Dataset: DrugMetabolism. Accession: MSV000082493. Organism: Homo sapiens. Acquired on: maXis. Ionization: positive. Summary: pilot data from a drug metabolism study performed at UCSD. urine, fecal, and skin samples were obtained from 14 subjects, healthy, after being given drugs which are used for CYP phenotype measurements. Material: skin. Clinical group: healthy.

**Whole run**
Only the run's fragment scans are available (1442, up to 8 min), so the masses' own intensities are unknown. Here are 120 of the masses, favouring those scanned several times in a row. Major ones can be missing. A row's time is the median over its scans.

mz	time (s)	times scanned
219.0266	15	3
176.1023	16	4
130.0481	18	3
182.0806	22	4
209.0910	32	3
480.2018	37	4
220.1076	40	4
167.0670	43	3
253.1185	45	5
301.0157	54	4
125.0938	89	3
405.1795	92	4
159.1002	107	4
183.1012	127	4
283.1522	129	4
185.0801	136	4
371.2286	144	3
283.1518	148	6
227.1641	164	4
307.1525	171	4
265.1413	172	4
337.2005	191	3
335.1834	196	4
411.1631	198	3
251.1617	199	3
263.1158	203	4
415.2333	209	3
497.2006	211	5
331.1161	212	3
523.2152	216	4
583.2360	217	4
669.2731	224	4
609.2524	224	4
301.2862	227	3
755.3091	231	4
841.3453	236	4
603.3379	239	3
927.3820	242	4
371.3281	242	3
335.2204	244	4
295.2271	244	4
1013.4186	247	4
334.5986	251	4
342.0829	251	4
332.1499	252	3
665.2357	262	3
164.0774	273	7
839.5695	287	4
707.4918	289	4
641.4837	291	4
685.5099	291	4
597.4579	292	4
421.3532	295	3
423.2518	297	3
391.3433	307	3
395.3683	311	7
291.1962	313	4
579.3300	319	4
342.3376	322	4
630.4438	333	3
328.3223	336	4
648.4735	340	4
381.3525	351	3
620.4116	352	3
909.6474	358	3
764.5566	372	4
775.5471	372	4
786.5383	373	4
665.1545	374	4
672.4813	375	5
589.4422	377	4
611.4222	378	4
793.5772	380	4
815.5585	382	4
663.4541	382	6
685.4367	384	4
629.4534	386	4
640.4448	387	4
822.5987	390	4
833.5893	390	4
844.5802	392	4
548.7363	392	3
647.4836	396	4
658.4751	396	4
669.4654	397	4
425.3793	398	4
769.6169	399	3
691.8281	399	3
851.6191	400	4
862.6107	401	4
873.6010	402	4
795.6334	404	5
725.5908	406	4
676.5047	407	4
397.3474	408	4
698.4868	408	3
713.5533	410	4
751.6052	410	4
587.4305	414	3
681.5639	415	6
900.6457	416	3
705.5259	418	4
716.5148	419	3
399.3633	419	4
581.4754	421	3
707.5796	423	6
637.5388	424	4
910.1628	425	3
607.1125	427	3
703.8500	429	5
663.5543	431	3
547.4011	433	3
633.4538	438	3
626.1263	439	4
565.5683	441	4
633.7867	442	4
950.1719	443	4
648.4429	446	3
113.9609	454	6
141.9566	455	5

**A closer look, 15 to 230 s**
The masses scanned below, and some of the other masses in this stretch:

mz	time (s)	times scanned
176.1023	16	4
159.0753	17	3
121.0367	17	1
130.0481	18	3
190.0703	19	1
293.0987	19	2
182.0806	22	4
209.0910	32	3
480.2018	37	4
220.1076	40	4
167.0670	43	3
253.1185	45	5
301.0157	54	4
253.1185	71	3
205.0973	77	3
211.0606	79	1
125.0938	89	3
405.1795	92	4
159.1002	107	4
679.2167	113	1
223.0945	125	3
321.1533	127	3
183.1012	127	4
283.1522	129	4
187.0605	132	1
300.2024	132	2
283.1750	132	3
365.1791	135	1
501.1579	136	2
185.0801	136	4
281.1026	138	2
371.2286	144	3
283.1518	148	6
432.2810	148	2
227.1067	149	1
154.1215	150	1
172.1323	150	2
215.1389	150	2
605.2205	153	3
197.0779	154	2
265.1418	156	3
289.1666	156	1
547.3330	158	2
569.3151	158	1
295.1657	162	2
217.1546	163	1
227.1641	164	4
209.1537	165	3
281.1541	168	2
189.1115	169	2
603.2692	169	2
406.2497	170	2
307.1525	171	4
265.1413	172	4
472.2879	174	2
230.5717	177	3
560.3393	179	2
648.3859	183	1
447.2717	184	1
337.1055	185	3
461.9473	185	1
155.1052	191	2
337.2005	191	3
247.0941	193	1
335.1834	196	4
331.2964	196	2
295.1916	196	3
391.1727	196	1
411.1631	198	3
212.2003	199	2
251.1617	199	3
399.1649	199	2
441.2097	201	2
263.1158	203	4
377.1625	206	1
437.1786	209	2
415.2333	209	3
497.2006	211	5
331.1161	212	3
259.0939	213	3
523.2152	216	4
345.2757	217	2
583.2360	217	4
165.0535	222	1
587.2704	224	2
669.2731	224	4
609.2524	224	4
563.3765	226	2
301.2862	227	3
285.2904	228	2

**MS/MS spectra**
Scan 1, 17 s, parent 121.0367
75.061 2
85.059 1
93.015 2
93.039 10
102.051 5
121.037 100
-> Best ion formula, uncertain: C4H6N2NaO+. Another ion of the same compound would help confirm this.

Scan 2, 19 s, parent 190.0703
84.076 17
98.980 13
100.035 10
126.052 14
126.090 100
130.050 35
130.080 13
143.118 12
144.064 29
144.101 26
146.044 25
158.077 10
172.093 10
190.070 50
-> Likely formula C7H11NO5 ([M+H]+, ion C7H12NO5+).

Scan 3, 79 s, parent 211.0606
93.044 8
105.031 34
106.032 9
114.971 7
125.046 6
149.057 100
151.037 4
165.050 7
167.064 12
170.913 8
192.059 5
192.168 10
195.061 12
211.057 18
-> Ranked ion formulas (unconfirmed): C11H7N4O+, score 0.16. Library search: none.

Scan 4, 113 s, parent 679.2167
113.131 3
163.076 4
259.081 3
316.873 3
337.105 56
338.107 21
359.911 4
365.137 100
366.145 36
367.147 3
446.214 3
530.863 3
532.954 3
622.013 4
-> Ranked ion formulas (unconfirmed): C27H39N2O18+, score 0.08. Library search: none.

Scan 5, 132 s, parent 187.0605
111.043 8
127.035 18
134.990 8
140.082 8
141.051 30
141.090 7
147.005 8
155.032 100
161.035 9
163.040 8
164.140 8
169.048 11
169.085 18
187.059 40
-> Likely formula C8H10O5 ([M+H]+, ion C8H11O5+). A better scan would help confirm this. (p = 0.92).
Peak assignments:
  111.043 C6H7O2+ loss of C2H4O3
  155.032 C7H7O4+ loss of CH4O
  169.048 C8H9O4+ loss of H2O
  187.059 C8H11O5+ precursor
Structure candidates for C8H10O5 [M+H]+, most likely first:
  5,6-dimethoxybenzene-1,2,4-triol, COc1c(O)cc(O)c(O)c1OC (0.07)
  3,6-dimethoxybenzene-1,2,4-triol, COc1cc(O)c(OC)c(O)c1O (in silico) (0.07)
  2,4-dimethoxybenzene-1,3,5-triol, COc1c(O)cc(O)c(OC)c1O (0.04)
  4R-Talactone B, COC(=O)CC1=C(O)C(=O)OC1C (0.04)
  none of these (0.78)

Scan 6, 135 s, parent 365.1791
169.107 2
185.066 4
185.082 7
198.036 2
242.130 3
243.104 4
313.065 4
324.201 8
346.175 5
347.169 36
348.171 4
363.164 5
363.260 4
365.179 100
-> Losses from the precursor: H2O to 347.169. Ranked ion formulas (unconfirmed): C15H26N4NaO5+, score 0.15. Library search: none.

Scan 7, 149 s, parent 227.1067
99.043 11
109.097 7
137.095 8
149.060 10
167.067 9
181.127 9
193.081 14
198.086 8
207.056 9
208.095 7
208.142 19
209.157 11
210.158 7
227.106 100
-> Losses from the precursor: C6H6 to 149.060. No confident formula. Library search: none.

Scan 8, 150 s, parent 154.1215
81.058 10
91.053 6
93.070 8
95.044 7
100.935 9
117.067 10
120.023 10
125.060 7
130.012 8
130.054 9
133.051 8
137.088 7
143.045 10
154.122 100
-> Ion formula C9H16NO+; adduct and structure open. May be an in-source fragment.

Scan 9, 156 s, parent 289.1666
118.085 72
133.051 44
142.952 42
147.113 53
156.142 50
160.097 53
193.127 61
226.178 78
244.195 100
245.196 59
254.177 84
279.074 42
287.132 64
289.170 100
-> Best ion formula, uncertain: C14H25O6+. A better scan would help confirm this. Some main peaks are unassigned, so the spectrum may be mixed.

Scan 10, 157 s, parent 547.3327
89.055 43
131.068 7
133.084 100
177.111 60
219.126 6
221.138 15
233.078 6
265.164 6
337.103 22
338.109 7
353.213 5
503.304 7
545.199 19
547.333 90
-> Ion formula C24H51O13+; adduct and structure open. (p = 0.99).
Peak assignments:
  133.084 C6H13O3+
  177.111 C8H17O4+
  221.138 C10H21O5+
  233.078 C13H13O4+
  265.164 C12H25O6+
  353.213 C16H33O8+
  503.304 C22H47O12+ loss of C2H4O
  547.333 C24H51O13+ precursor

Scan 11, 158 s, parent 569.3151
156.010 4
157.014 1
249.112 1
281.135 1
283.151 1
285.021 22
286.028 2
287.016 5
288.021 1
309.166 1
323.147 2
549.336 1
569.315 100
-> [M+Na]+ of C24H50O13, probably dodecaethylene glycol, OCCOCCOCCOCCOCCOCCOCCOCCOCCOCCOCCOCCO. Another ion of the same compound would help confirm this. (p = 0.78).
Peak assignments:
  249.112 C14H17O4+
  569.315 C24H50NaO13+ precursor

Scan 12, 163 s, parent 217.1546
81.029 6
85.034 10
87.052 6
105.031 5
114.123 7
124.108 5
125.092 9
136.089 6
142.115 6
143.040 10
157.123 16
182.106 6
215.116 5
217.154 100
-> Best ion formula, uncertain: C10H21N2O3+. A better scan would help confirm this.

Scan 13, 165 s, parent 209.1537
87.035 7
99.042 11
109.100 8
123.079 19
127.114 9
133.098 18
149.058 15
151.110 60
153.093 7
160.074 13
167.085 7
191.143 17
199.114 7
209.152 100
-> Ion formula C13H21O2+; adduct and structure open.

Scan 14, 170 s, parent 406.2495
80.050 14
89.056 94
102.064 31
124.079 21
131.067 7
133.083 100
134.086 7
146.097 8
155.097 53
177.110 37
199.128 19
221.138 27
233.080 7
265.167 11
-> Low-mass fragments fit 102.064 C3H8N3O+, 80.050 C5H6N+. No confident formula. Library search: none.

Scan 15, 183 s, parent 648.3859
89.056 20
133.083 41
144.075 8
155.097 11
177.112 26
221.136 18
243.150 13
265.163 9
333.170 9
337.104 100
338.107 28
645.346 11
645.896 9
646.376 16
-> Low-mass fragments fit 144.075 C5H10N3O2+. No confident formula. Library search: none.

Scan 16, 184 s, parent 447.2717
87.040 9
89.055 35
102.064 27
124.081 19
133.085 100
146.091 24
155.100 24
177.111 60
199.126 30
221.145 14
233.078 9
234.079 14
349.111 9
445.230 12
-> Low-mass fragments fit 102.064 C3H8N3O+. No confident formula. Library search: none.

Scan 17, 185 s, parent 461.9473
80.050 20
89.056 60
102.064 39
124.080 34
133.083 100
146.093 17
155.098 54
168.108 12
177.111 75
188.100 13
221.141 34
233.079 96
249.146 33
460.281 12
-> Low-mass fragments fit 102.064 C3H8N3O+, 80.050 C5H6N+. No confident formula. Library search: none.

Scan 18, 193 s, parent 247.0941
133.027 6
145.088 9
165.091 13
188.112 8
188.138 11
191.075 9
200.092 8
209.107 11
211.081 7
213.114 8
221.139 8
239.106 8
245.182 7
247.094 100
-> Best ion formula, uncertain: C12H16NaO4+. A better scan would help confirm this.

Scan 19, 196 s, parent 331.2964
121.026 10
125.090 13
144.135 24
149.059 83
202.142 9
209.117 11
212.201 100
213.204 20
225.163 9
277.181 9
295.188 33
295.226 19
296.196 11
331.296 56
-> Ion formula C18H39N2O3+; adduct and structure open. A better scan would help confirm this.

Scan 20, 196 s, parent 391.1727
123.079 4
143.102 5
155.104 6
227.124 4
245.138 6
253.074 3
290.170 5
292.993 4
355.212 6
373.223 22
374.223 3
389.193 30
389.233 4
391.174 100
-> No confident formula. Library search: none.

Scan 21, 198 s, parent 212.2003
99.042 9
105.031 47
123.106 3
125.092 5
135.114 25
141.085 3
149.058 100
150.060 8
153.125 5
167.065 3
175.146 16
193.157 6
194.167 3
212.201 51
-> Best ion formula, uncertain: C13H26NO+. May be an in-source fragment. Some main peaks are unassigned, so the spectrum may be mixed.

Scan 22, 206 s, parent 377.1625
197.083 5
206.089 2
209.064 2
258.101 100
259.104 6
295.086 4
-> Ranked ion formulas (unconfirmed): C18H25N4O3S+, score 0.09. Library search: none.

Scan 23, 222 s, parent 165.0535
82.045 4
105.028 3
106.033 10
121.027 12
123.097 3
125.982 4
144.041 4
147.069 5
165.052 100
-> Ion formula C9H9O3+; adduct and structure open. A better scan would help confirm this.

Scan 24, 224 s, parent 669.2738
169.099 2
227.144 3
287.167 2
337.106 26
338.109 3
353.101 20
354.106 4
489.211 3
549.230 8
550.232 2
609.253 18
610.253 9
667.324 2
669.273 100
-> Best ion formula, uncertain: C30H46NaO15+. (p = 0.69).
Peak assignments:
  227.144 C16H19O+
  489.211 C24H34NaO9+
  669.273 C30H46NaO15+ precursor

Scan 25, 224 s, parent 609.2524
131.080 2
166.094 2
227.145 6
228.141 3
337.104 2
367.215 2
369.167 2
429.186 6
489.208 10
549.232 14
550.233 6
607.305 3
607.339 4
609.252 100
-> Best ion formula, uncertain: C28H42NaO13+. A better scan would help confirm this. (p = 0.79).
Peak assignments:
  369.167 C20H26NaO5+
  429.186 C22H30NaO7+
  609.252 C28H42NaO13+ precursor

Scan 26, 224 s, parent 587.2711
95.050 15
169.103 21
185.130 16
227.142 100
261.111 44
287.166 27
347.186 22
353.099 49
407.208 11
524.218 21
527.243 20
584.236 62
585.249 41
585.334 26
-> Likely formula C28H42O13 ([M+H]+, ion C28H43O13+). Another ion of the same compound would help confirm this. (p = 0.81).
Peak assignments:
  95.050 C6H7O+
  185.130 C14H17+
  227.142 C16H19O+
  261.111 C15H17O4+
  347.186 C20H27O5+
  407.208 C22H31O7+
  527.243 C26H39O11+ loss of C2H4O2

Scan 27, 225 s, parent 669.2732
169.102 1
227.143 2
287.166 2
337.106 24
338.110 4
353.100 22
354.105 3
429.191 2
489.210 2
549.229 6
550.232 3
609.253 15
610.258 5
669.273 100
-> Best ion formula, uncertain: C30H46NaO15+. (p = 0.69).
Peak assignments:
  169.102 C13H13+
  227.143 C16H19O+
  429.191 C17H33O12+
  489.210 C24H34NaO9+
  669.273 C30H46NaO15+ precursor

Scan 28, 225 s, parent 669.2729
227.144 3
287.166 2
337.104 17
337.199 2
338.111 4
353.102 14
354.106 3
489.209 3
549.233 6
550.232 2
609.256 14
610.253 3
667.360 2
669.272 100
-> Best ion formula, uncertain: C30H46NaO15+. (p = 0.69).
Peak assignments:
  227.144 C16H19O+
  489.209 C24H34NaO9+
  609.256 C30H41O13+
  669.272 C30H46NaO15+ precursor

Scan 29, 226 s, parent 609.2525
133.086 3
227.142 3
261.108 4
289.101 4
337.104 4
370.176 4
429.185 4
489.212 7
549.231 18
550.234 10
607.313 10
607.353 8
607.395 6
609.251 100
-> Appears at about the same time as scan 26, and the two masses fit one molecule, C28H42O13, as [M+H]+ there and [M+Na]+ here. That would make the ion C28H42NaO13+.
Peak assignments:
  133.086 C6H13O3+
  429.185 C22H30NaO7+
  609.251 C28H42NaO13+ precursor
Structure candidates for C28H42O13 [M+Na]+, most likely first:
  Taxumairol O, CC(=O)OC1CC2(O)C(O)C3C(O)(CO)C(O)CC(OC(C)=O)C3(C)C(OC(C)=O)C(OC(C)=O)C(=C1C)C2(C)C (0.10)
  none of these (0.90)

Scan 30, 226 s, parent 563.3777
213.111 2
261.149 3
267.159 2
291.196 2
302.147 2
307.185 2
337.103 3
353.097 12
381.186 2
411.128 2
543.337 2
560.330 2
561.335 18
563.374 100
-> Best ion formula, uncertain: C27H56NaO10+. Another ion of the same compound would help confirm this.

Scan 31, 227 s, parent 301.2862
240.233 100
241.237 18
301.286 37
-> Likely lauramidopropyl dimethylamine oxide, CCCCCCCCCCCC(=O)NCCC[N+](C)(C)[O-] or a close isomer (C17H36N2O2, [M+H]+). (p = 0.75). Class: Fatty Acyls.
Peak assignments:
  240.233 C15H30NO+ loss of C2H7NO
  301.286 C17H37N2O2+ precursor

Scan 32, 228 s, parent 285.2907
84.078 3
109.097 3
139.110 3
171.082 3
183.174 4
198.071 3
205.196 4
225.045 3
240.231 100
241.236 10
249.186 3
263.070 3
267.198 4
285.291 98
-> Best ion formula, uncertain: C17H37N2O+. (p = 0.57).
Peak assignments:
  240.231 C15H30NO+ loss of C2H7N
  285.291 C17H37N2O+ precursor
Structure candidates for C17H36N2O [M+H]+, most likely first:
  N-[3-(Dimethylamino)propyl]dodecanamide, CCCCCCCCCCCC(=O)NCCCN(C)C (0.10)
  N-[2-(dimethylamino)ethyl]tridecanamide, CCCCCCCCCCCCC(=O)NCCN(C)C (0.07)
  none of these (0.83)

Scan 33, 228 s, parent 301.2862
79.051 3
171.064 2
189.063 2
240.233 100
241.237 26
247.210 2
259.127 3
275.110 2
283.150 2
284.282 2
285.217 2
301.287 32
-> Tentatively lauramidopropyl dimethylamine oxide, CCCCCCCCCCCC(=O)NCCC[N+](C)(C)[O-] or a related isomer (C17H36N2O2, [M+H]+). (p = 0.61).
Peak assignments:
  240.233 C15H30NO+ loss of C2H7NO
  301.287 C17H37N2O2+ precursor

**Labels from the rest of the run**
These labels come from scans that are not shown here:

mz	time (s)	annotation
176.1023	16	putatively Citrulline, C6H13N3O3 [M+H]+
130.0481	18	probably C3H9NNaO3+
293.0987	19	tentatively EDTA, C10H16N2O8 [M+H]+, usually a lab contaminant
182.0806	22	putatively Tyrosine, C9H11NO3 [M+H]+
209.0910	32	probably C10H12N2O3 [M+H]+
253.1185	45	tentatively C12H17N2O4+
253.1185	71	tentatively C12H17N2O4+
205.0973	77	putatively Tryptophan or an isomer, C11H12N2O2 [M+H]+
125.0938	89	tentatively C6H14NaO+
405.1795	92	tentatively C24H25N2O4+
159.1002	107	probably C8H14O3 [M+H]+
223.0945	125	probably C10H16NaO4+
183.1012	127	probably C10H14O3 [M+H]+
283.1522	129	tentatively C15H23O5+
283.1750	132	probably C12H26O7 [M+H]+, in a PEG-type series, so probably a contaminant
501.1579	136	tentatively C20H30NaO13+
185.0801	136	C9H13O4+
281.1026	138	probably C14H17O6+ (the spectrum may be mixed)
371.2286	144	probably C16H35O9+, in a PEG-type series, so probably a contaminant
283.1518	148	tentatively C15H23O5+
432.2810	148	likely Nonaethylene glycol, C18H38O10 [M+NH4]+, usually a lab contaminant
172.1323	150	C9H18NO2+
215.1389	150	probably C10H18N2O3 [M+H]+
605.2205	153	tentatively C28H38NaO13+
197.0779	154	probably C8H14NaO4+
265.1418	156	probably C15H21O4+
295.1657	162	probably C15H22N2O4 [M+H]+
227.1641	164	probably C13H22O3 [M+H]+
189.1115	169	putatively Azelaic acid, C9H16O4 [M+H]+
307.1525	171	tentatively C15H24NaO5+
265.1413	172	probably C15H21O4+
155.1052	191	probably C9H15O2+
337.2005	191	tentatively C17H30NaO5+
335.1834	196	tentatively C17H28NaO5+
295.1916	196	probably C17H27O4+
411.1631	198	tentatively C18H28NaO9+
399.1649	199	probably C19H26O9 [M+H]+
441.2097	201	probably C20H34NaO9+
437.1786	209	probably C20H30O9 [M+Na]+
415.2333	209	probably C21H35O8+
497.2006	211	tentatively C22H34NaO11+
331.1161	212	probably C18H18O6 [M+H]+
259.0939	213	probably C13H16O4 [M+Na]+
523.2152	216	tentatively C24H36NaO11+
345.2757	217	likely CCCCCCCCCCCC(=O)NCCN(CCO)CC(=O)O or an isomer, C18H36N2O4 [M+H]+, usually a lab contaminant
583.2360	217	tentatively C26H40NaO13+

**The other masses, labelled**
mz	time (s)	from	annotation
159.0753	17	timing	probably [M+H-NH3]+ of the molecule that gives 176.1023 (putatively Citrulline)
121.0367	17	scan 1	tentatively C4H6N2NaO+
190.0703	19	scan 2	probably C7H11NO5 [M+H]+
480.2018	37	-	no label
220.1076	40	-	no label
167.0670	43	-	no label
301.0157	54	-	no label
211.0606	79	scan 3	no label
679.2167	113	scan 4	no label
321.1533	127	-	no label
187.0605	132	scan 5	probably C8H10O5 [M+H]+
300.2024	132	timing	probably [M+NH4]+ of the molecule that gives 283.1750 (C12H26O7), in a PEG-type series, so probably a contaminant
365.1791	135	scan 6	no label
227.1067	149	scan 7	no label
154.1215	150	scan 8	probably C9H16NO+
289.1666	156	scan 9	tentatively C14H25O6+ (the spectrum may be mixed)
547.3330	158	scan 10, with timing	probably [M+H]+ of the molecule that gives 569.3151 (likely dodecaethylene glycol), usually a lab contaminant
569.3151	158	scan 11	likely dodecaethylene glycol, C24H50O13 [M+Na]+, usually a lab contaminant
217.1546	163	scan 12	tentatively C10H21N2O3+
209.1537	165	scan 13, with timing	probably [M+H-H2O]+ of the molecule that gives 227.1641 (C13H22O3)
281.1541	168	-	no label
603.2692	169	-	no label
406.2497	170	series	likely an ethoxylated polymer, in a series with steps of C2H4O
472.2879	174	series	likely an ethoxylated polymer, in a series with steps of C2H4O
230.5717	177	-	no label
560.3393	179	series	likely an ethoxylated polymer, in a series with steps of C2H4O
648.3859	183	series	likely an ethoxylated polymer, in a series with steps of C2H4O
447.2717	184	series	likely an ethoxylated polymer, in a series with steps of C2H4O
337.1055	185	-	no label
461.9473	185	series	likely an ethoxylated polymer, in a series with steps of C2H4O
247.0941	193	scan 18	tentatively C12H16NaO4+
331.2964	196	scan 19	probably C18H39N2O3+
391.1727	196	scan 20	no label
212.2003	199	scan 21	tentatively C13H26NO+ (the spectrum may be mixed)
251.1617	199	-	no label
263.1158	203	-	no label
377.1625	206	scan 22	no label
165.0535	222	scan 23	probably C9H9O3+
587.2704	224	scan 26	probably C28H42O13 [M+H]+
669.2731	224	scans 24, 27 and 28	tentatively C30H46NaO15+
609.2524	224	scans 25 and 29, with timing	probably [M+Na]+ of the molecule that gives 587.2704 (C28H42O13)
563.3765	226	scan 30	tentatively C27H56NaO10+
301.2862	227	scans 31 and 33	likely lauramidopropyl dimethylamine oxide or an isomer, C17H36N2O2 [M+H]+, usually a lab contaminant
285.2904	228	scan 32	tentatively C17H37N2O+

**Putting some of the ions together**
- At 16 s, 2 masses probably come from one molecule, putatively Citrulline (C6H13N3O3): 176.1023 [M+H]+ and 159.0753 [M+H-NH3]+.
- At 132 s, 2 masses probably come from one molecule, C12H26O7, in a PEG-type series, so probably a contaminant: 283.1750 [M+H]+ and 300.2024 [M+NH4]+.
- At 158 s, 2 masses probably come from one molecule, likely dodecaethylene glycol (C24H50O13), usually a lab contaminant: 569.3151 [M+Na]+ and 547.3330 [M+H]+.
- At 164 s, 2 masses probably come from one molecule, C13H22O3: 227.1641 [M+H]+ and 209.1537 [M+H-H2O]+.
- At 224 s, 2 masses probably come from one molecule, C28H42O13: 587.2704 [M+H]+ and 609.2524 [M+Na]+.